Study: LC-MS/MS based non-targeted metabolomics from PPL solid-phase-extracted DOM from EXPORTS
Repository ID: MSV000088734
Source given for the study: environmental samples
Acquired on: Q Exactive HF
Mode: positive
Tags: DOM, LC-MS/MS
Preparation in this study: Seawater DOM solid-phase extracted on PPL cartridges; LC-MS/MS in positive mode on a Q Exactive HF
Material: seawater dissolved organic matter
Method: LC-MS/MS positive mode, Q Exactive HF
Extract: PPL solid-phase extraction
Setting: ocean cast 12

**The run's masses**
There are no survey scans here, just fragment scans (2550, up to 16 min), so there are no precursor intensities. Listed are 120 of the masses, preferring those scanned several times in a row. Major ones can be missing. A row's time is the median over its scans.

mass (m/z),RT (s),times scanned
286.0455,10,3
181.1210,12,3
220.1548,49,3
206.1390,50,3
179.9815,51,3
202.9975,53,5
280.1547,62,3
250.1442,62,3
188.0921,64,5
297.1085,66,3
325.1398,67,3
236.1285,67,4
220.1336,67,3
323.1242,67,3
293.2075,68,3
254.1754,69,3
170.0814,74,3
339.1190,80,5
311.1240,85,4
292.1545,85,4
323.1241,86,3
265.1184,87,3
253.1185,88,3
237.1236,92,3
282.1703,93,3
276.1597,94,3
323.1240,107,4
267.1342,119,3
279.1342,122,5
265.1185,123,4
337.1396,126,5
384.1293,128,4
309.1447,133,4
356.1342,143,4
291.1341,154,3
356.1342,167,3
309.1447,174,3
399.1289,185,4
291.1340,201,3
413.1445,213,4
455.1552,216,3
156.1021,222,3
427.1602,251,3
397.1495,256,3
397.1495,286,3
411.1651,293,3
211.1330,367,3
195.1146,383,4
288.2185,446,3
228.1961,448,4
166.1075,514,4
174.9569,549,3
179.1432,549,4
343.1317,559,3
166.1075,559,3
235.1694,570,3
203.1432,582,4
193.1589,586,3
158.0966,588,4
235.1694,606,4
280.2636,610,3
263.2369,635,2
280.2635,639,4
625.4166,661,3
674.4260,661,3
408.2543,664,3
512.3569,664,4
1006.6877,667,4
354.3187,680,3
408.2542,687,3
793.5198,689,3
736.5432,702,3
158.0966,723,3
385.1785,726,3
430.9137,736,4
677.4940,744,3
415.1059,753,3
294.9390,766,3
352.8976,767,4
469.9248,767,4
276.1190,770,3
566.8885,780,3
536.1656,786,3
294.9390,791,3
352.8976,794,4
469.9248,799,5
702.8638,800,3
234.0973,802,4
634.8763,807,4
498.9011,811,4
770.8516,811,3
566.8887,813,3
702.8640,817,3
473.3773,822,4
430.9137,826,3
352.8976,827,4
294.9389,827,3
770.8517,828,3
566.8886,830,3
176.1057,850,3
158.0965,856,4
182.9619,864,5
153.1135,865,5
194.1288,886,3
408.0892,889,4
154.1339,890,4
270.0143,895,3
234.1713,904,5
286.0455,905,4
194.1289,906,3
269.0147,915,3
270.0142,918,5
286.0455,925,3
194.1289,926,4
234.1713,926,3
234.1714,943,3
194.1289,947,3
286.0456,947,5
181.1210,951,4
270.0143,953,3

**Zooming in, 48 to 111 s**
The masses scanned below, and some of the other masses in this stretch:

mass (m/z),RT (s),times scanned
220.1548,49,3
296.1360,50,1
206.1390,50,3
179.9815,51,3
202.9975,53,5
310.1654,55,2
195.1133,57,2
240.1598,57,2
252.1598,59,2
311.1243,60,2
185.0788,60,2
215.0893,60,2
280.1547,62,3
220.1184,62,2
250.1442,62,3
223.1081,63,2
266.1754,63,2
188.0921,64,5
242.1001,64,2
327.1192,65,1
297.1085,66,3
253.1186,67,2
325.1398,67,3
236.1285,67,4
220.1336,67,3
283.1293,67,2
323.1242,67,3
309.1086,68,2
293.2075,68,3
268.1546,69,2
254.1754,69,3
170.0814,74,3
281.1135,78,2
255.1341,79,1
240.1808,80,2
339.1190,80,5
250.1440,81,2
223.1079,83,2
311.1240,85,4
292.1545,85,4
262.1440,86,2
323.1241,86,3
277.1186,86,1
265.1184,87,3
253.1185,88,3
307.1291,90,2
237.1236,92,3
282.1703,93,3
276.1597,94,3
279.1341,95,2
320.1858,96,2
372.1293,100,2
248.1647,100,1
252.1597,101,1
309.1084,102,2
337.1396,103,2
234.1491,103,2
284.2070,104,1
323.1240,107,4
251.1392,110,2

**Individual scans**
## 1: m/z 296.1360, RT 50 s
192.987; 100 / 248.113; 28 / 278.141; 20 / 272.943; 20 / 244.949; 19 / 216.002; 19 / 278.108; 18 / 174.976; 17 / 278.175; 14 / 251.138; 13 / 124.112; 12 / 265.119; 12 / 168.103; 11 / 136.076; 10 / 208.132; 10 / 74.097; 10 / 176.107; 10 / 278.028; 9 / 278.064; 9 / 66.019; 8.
By mass alone: 168.103 C9H14NO2+, 136.076 C8H10NO+, 74.097 C4H12N+. Formula: undetermined. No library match.

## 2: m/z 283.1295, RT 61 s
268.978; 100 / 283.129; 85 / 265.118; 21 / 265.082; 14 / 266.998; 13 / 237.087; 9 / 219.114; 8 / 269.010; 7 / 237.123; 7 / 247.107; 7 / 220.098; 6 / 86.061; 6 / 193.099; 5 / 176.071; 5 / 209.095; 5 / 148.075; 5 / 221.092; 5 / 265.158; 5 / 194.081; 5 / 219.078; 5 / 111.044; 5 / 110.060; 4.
Best ion formula, uncertain: C13H19N2O5+. Another ion of the same compound would help confirm this.

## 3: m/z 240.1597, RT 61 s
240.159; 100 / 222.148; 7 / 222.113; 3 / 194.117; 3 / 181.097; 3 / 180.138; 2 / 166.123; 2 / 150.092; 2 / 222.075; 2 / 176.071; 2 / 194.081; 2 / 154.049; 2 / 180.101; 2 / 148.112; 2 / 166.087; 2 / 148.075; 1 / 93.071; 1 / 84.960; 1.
Precursor loses C2H4O2 to 180.138. Assigned ions: 180.138 C11H18NO+, 166.123 C10H16NO+, 166.087 C9H12NO2+, 150.092 C9H12NO+, 148.112 C10H14N+, 93.071 C7H9+. Composition C13H22NO3+; not identified further.

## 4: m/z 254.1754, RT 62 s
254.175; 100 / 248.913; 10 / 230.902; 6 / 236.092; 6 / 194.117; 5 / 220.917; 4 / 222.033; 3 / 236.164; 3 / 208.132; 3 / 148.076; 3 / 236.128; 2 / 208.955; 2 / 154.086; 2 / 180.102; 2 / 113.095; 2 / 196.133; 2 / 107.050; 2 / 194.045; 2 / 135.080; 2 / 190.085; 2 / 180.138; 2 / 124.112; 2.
Precursor loses H2O to 236.164. Assigned ions: 236.164 C14H22NO2+, 196.133 C11H18NO2+, 180.102 C10H14NO2+. Best ion formula, uncertain: C14H24NO3+.

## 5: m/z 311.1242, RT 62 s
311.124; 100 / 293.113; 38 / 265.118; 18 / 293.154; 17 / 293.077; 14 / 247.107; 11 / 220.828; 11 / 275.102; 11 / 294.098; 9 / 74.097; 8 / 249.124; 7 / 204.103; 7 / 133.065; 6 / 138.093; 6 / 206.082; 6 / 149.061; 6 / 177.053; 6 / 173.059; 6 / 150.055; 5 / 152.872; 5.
Precursor loses NH3 to 294.098. Assigned product ions: 294.098 C14H16NO6+, 293.113 C14H17N2O5+, 265.118 C13H17N2O4+, 249.124 C13H17N2O3+, 204.103 C12H14NO2+, 74.097 C4H12N+. Likely formula C14H18N2O6 ([M+H]+, ion C14H19N2O6+). Estimated probability 0.88.

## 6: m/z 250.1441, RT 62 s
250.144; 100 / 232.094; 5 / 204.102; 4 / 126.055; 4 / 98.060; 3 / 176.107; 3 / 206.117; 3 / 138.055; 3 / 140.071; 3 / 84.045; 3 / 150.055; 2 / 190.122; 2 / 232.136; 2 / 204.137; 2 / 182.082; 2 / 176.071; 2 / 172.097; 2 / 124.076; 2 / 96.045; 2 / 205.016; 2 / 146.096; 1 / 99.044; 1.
Precursor loses C2H6O to 204.102, C2H4O2 to 190.122, C5H8 to 182.082, C6H6 to 172.097. Composition C14H20NO3+; not identified further. Estimated probability 0.99.

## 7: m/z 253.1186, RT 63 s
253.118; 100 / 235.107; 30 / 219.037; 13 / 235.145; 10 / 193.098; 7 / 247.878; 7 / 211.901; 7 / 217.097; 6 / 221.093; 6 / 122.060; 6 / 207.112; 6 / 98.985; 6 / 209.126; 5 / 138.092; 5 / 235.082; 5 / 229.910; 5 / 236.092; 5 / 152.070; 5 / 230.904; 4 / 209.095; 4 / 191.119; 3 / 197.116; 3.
Precursor loses NH3 to 236.092, CH4O to 221.093, 2 H2O to 217.097, C2H4O2 to 193.098. Assigned ions: 236.092 C12H14NO4+, 221.093 C11H13N2O3+, 217.097 C12H13N2O2+, 193.098 C10H13N2O2+, 138.092 C8H12NO+, 122.060 C7H8NO+. Composition C12H17N2O4+; not identified further.

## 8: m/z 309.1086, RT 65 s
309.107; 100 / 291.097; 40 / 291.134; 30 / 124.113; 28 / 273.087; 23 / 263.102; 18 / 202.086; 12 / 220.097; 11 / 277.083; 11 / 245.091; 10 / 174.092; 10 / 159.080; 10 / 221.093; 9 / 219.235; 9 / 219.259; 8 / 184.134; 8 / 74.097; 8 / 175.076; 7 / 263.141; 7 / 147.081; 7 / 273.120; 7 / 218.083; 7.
Precursor loses CH4O to 277.083. Fragment formulas: 202.086 C12H12NO2+, 124.113 C8H14N+. Likely formula C14H16N2O6 ([M+H]+, ion C14H17N2O6+).

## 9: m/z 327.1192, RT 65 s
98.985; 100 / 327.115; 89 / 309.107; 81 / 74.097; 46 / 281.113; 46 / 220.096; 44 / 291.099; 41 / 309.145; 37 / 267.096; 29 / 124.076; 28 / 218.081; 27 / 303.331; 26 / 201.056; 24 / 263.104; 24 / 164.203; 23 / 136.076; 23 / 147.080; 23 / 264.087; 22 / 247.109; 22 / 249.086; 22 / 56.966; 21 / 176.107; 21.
Precursor loses 2 H2O to 291.099, CH2O2 + H2O to 263.104. Composition C14H19N2O7+; not identified further. This scan alone may not settle the call.

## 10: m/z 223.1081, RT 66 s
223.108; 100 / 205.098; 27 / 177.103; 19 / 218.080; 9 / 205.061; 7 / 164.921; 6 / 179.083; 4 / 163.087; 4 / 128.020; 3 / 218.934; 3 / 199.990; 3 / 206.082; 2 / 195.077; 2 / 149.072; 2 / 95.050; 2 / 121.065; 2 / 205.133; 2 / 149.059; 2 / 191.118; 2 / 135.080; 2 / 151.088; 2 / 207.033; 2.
Precursor loses H2O to 205.098, CH2O2 to 177.103, C2H4O2 to 163.087. Assigned ions: 205.098 C11H13N2O2+, 179.083 C9H11N2O2+, 177.103 C10H13N2O+. Best ion formula, uncertain: C11H15N2O3+. Estimated probability 0.80.

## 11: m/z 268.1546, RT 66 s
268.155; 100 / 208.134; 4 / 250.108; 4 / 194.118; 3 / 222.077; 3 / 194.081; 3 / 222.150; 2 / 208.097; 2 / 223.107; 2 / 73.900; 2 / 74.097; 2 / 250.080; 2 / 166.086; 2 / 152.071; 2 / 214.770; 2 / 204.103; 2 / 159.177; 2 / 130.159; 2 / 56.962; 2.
Precursor loses CH2O2 to 222.150, C2H4O2 to 208.134. Fragments: 222.150 C13H20NO2+, 208.134 C12H18NO2+, 194.118 C11H16NO2+, 194.081 C10H12NO3+. Likely formula C14H21NO4 ([M+H]+, ion C14H22NO4+). Estimated probability 0.83.
Structure candidates for C14H21NO4 [M+H]+, most likely first: 0.32 3,5-diethoxycarbonyl-1,4-dihydrocollidine, CCOC(=O)C1=C(C)NC(C)=C(C(=O)OCC)C1C; 0.04 Aspersitin, CCC(C)C(=O)C1=C(N)C(C)(O)C(=O)C(C)=C1OC; 0.04 COC(=O)CCC(=NC(C)C)C1=C(O)CCCC1=O; 0.60 not listed

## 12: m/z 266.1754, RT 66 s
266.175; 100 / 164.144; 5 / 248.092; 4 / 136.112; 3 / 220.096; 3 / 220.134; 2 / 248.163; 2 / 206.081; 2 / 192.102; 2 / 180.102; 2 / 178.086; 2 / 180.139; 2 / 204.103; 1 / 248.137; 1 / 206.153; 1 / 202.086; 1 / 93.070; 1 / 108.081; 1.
Precursor loses C2H6O to 220.134. Fragment formulas: 164.144 C11H18N+, 136.112 C9H14N+. Likely formula C15H23NO3 ([M+H]+, ion C15H24NO3+). Estimated probability 0.82.

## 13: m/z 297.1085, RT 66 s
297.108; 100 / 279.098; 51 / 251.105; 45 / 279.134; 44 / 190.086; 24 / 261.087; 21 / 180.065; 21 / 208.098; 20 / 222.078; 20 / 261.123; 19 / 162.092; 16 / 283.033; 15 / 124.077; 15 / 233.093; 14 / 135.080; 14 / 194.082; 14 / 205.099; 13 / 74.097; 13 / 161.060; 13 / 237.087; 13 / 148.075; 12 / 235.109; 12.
Precursor loses H2O to 279.098, 2 H2O to 261.087, CH2O2 to 251.105, CH2O2 + H2O to 233.093. Assigned ions: 279.098 C13H15N2O5+, 190.086 C11H12NO2+. Likely formula C13H16N2O6 ([M+H]+, ion C13H17N2O6+). Estimated probability 0.75.
Structure candidates for C13H16N2O6 [M+H]+, most likely first: 0.13 O=C(O)CCCN=CC=C1C=C(C(=O)O)NC(C(=O)O)C1; 0.04 O=C(O)CCC(N=CC=C1C=C(C(=O)O)NCC1)C(=O)O; 0.04 Cc1ncc(CO)c(C=NC(CCC(=O)O)C(=O)O)c1O; 0.79 not listed

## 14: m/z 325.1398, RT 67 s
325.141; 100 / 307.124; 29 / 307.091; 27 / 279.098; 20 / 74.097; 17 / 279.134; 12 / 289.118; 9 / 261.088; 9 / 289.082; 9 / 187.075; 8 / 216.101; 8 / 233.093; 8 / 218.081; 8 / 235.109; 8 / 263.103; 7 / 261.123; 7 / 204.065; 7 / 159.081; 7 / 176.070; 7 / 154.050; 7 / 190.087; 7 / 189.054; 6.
Precursor loses 2 H2O to 289.118, CH2O2 to 279.134, C2H6O to 279.098. Assigned ions: 289.118 C15H17N2O4+, 279.134 C14H19N2O4+, 279.098 C13H15N2O5+, 261.088 C13H13N2O4+, 187.075 C12H11O2+, 74.097 C4H12N+. Best ion formula, uncertain: C15H21N2O6+. Estimated probability 0.59.
Structure candidates for C15H20N2O6 [M+H]+, most likely first: 0.19 CCOC(=O)N(C)CCc1cc2c(c(OC)c1C=NO)OCO2; 0.81 not listed

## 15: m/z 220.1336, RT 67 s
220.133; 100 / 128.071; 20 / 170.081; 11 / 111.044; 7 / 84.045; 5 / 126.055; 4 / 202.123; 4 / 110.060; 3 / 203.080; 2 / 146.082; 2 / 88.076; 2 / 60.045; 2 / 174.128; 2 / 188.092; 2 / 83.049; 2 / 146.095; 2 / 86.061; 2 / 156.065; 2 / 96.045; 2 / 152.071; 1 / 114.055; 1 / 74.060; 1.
Precursor loses H2O to 202.123, CH2O2 to 174.128. Fragment formulas: 128.071 C6H10NO2+, 126.055 C6H8NO2+, 111.044 C6H7O2+, 84.045 C4H6NO+. Likely formula C13H17NO2 ([M+H]+, ion C13H18NO2+). Estimated probability 0.79.

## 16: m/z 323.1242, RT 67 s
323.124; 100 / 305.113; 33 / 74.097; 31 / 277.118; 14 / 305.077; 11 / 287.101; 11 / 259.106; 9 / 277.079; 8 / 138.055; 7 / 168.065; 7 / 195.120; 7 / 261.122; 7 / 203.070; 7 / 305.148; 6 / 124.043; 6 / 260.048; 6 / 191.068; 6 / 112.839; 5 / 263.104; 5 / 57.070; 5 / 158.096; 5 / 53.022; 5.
Precursor loses C2H4O2 to 263.104. Composition C15H19N2O6+; not identified further. This scan alone may not settle the call. Estimated probability 0.96.

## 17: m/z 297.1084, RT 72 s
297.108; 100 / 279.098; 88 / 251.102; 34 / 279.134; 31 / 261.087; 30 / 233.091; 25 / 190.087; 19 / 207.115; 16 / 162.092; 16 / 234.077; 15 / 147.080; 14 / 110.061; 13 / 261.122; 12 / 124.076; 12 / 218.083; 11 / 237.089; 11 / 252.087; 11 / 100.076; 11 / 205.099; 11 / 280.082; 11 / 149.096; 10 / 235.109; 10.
Fragment formulas: 279.098 C13H15N2O5+, 261.087 C13H13N2O4+, 190.087 C11H12NO2+. Composition C13H17N2O6+; not identified further. Estimated probability 1.00.

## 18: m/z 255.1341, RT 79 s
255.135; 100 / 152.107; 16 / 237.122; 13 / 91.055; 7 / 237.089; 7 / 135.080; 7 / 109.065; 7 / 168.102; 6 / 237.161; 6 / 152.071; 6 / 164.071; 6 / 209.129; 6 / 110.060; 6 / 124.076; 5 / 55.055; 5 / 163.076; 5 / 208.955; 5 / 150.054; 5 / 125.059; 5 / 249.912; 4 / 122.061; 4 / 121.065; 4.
Fragment formulas: 168.102 C9H14NO2+, 152.107 C9H14NO+, 152.071 C8H10NO2+, 135.080 C9H11O+, 109.065 C7H9O+, 91.055 C7H7+. Composition C12H19N2O4+; not identified further. Estimated probability 0.92.

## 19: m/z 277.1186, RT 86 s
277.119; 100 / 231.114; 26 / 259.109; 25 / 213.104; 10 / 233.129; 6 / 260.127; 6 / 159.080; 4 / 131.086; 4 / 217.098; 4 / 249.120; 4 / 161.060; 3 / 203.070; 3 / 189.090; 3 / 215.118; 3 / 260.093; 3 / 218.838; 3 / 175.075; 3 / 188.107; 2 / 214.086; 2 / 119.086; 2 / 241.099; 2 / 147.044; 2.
Peaks explained: 259.109 C14H15N2O3+, 233.129 C13H17N2O2+, 231.114 C13H15N2O2+, 217.098 C12H13N2O2+, 159.080 C11H11O+, 131.086 C10H11+. Composition C14H17N2O4+; not identified further. Estimated probability 1.00.

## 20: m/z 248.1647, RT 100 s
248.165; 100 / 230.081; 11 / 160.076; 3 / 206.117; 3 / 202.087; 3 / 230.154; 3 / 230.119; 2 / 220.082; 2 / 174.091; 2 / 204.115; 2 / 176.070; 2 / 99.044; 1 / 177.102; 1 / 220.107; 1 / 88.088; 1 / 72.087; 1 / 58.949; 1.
Precursor loses H2O to 230.154, C3H6 to 206.117. Composition C15H22NO2+; not identified further.

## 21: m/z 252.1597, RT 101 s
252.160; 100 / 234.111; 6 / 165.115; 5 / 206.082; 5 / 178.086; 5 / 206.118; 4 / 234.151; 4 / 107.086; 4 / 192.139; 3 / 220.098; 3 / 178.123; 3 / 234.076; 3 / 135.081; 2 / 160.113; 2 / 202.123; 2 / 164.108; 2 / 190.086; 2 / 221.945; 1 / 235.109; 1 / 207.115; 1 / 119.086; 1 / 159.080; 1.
Precursor loses C2H6O to 206.118, C2H4O2 to 192.139. Assigned ions: 206.118 C12H16NO2+, 178.086 C10H12NO2+. Composition C14H22NO3+; not identified further. Estimated probability 0.99.

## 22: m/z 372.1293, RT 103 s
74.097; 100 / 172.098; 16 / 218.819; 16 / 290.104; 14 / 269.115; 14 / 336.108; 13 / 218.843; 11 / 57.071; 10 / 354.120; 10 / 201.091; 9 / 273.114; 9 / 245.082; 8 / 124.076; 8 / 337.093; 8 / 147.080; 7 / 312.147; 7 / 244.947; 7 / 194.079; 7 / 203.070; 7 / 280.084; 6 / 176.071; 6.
Assigned ions: 172.098 C8H14NO3+, 74.097 C4H12N+, 57.071 C4H9+. Best ion formula, uncertain: C16H22NO9+. Estimated probability 0.63.
Structure candidates for C16H21NO9 [M+H]+, most likely first: 0.12 O=C(O)c1cc(NCCC2OC(CO)C(O)C(O)C2O)cc(C(=O)O)c1; 0.88 not listed

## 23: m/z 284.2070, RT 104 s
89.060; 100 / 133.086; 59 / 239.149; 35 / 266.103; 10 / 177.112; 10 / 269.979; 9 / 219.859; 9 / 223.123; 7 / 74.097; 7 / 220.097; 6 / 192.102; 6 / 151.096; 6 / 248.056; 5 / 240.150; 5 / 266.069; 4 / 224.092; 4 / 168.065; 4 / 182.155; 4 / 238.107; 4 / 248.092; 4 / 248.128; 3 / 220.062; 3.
Precursor loses C2H7N to 239.149. Fragment formulas: 239.149 C10H23O6+, 151.096 C6H15O4+, 133.086 C6H13O3+, 89.060 C4H9O2+. Likely formula C12H26O6 ([M+NH4]+, ion C12H30NO6+). Estimated probability 0.81.

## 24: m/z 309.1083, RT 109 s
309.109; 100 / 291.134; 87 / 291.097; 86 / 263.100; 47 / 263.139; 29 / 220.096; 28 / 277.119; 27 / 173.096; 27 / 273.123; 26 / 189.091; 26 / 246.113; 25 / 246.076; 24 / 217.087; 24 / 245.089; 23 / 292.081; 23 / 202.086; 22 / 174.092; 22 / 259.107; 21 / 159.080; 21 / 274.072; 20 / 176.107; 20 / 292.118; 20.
Precursor loses H2O + NH3 to 274.072. Assigned product ions: 189.091 C12H13O2+, 173.096 C12H13O+. Best ion formula, uncertain: C14H17N2O6+.

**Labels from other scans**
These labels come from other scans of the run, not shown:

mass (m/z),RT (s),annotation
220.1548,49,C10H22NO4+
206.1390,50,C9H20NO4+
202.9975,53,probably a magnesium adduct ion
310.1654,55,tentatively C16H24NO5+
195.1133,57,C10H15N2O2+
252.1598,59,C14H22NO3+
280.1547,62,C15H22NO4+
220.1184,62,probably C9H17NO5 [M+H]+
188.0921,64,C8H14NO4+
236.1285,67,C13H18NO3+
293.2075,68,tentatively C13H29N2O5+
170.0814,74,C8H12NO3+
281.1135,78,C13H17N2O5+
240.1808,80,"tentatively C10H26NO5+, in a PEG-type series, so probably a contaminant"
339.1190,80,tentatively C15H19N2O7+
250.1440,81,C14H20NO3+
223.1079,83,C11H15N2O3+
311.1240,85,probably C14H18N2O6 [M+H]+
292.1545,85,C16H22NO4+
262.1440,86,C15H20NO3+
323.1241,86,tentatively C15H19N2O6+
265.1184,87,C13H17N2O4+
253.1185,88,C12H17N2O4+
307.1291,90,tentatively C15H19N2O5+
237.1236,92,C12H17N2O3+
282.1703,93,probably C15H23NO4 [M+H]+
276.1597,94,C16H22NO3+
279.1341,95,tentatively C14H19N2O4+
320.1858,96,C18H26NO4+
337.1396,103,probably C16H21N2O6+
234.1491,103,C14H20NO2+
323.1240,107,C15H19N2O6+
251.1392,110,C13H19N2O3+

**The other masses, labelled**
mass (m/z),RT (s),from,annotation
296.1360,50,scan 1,unknown
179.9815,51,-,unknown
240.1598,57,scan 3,probably C13H22NO3+
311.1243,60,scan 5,probably C14H18N2O6 [M+H]+
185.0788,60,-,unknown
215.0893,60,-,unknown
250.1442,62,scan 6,C14H20NO3+
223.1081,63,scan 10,tentatively C11H15N2O3+
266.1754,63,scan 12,probably C15H23NO3 [M+H]+
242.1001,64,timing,probably [M+Na]+ of the molecule that gives 220.1184 (C9H17NO5)
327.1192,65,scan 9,probably C14H19N2O7+
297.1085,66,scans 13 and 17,probably C13H16N2O6 [M+H]+
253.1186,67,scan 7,probably C12H17N2O4+
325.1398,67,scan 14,tentatively C15H21N2O6+
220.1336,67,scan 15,probably C13H17NO2 [M+H]+
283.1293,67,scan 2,tentatively C13H19N2O5+
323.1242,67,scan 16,probably C15H19N2O6+
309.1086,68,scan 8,probably C14H16N2O6 [M+H]+
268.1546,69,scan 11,probably C14H21NO4 [M+H]+
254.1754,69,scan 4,tentatively C14H24NO3+
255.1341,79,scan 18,C12H19N2O4+
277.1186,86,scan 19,C14H17N2O4+
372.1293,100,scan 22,tentatively C16H22NO9+
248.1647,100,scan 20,probably C15H22NO2+
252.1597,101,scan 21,C14H22NO3+
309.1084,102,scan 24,tentatively C14H17N2O6+
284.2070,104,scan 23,"probably C12H26O6 [M+NH4]+, in a PEG-type series, so probably a contaminant"

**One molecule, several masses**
- At 62 s, 2 masses probably come from one molecule, C9H17NO5: 220.1184 [M+H]+ and 242.1001 [M+Na]+.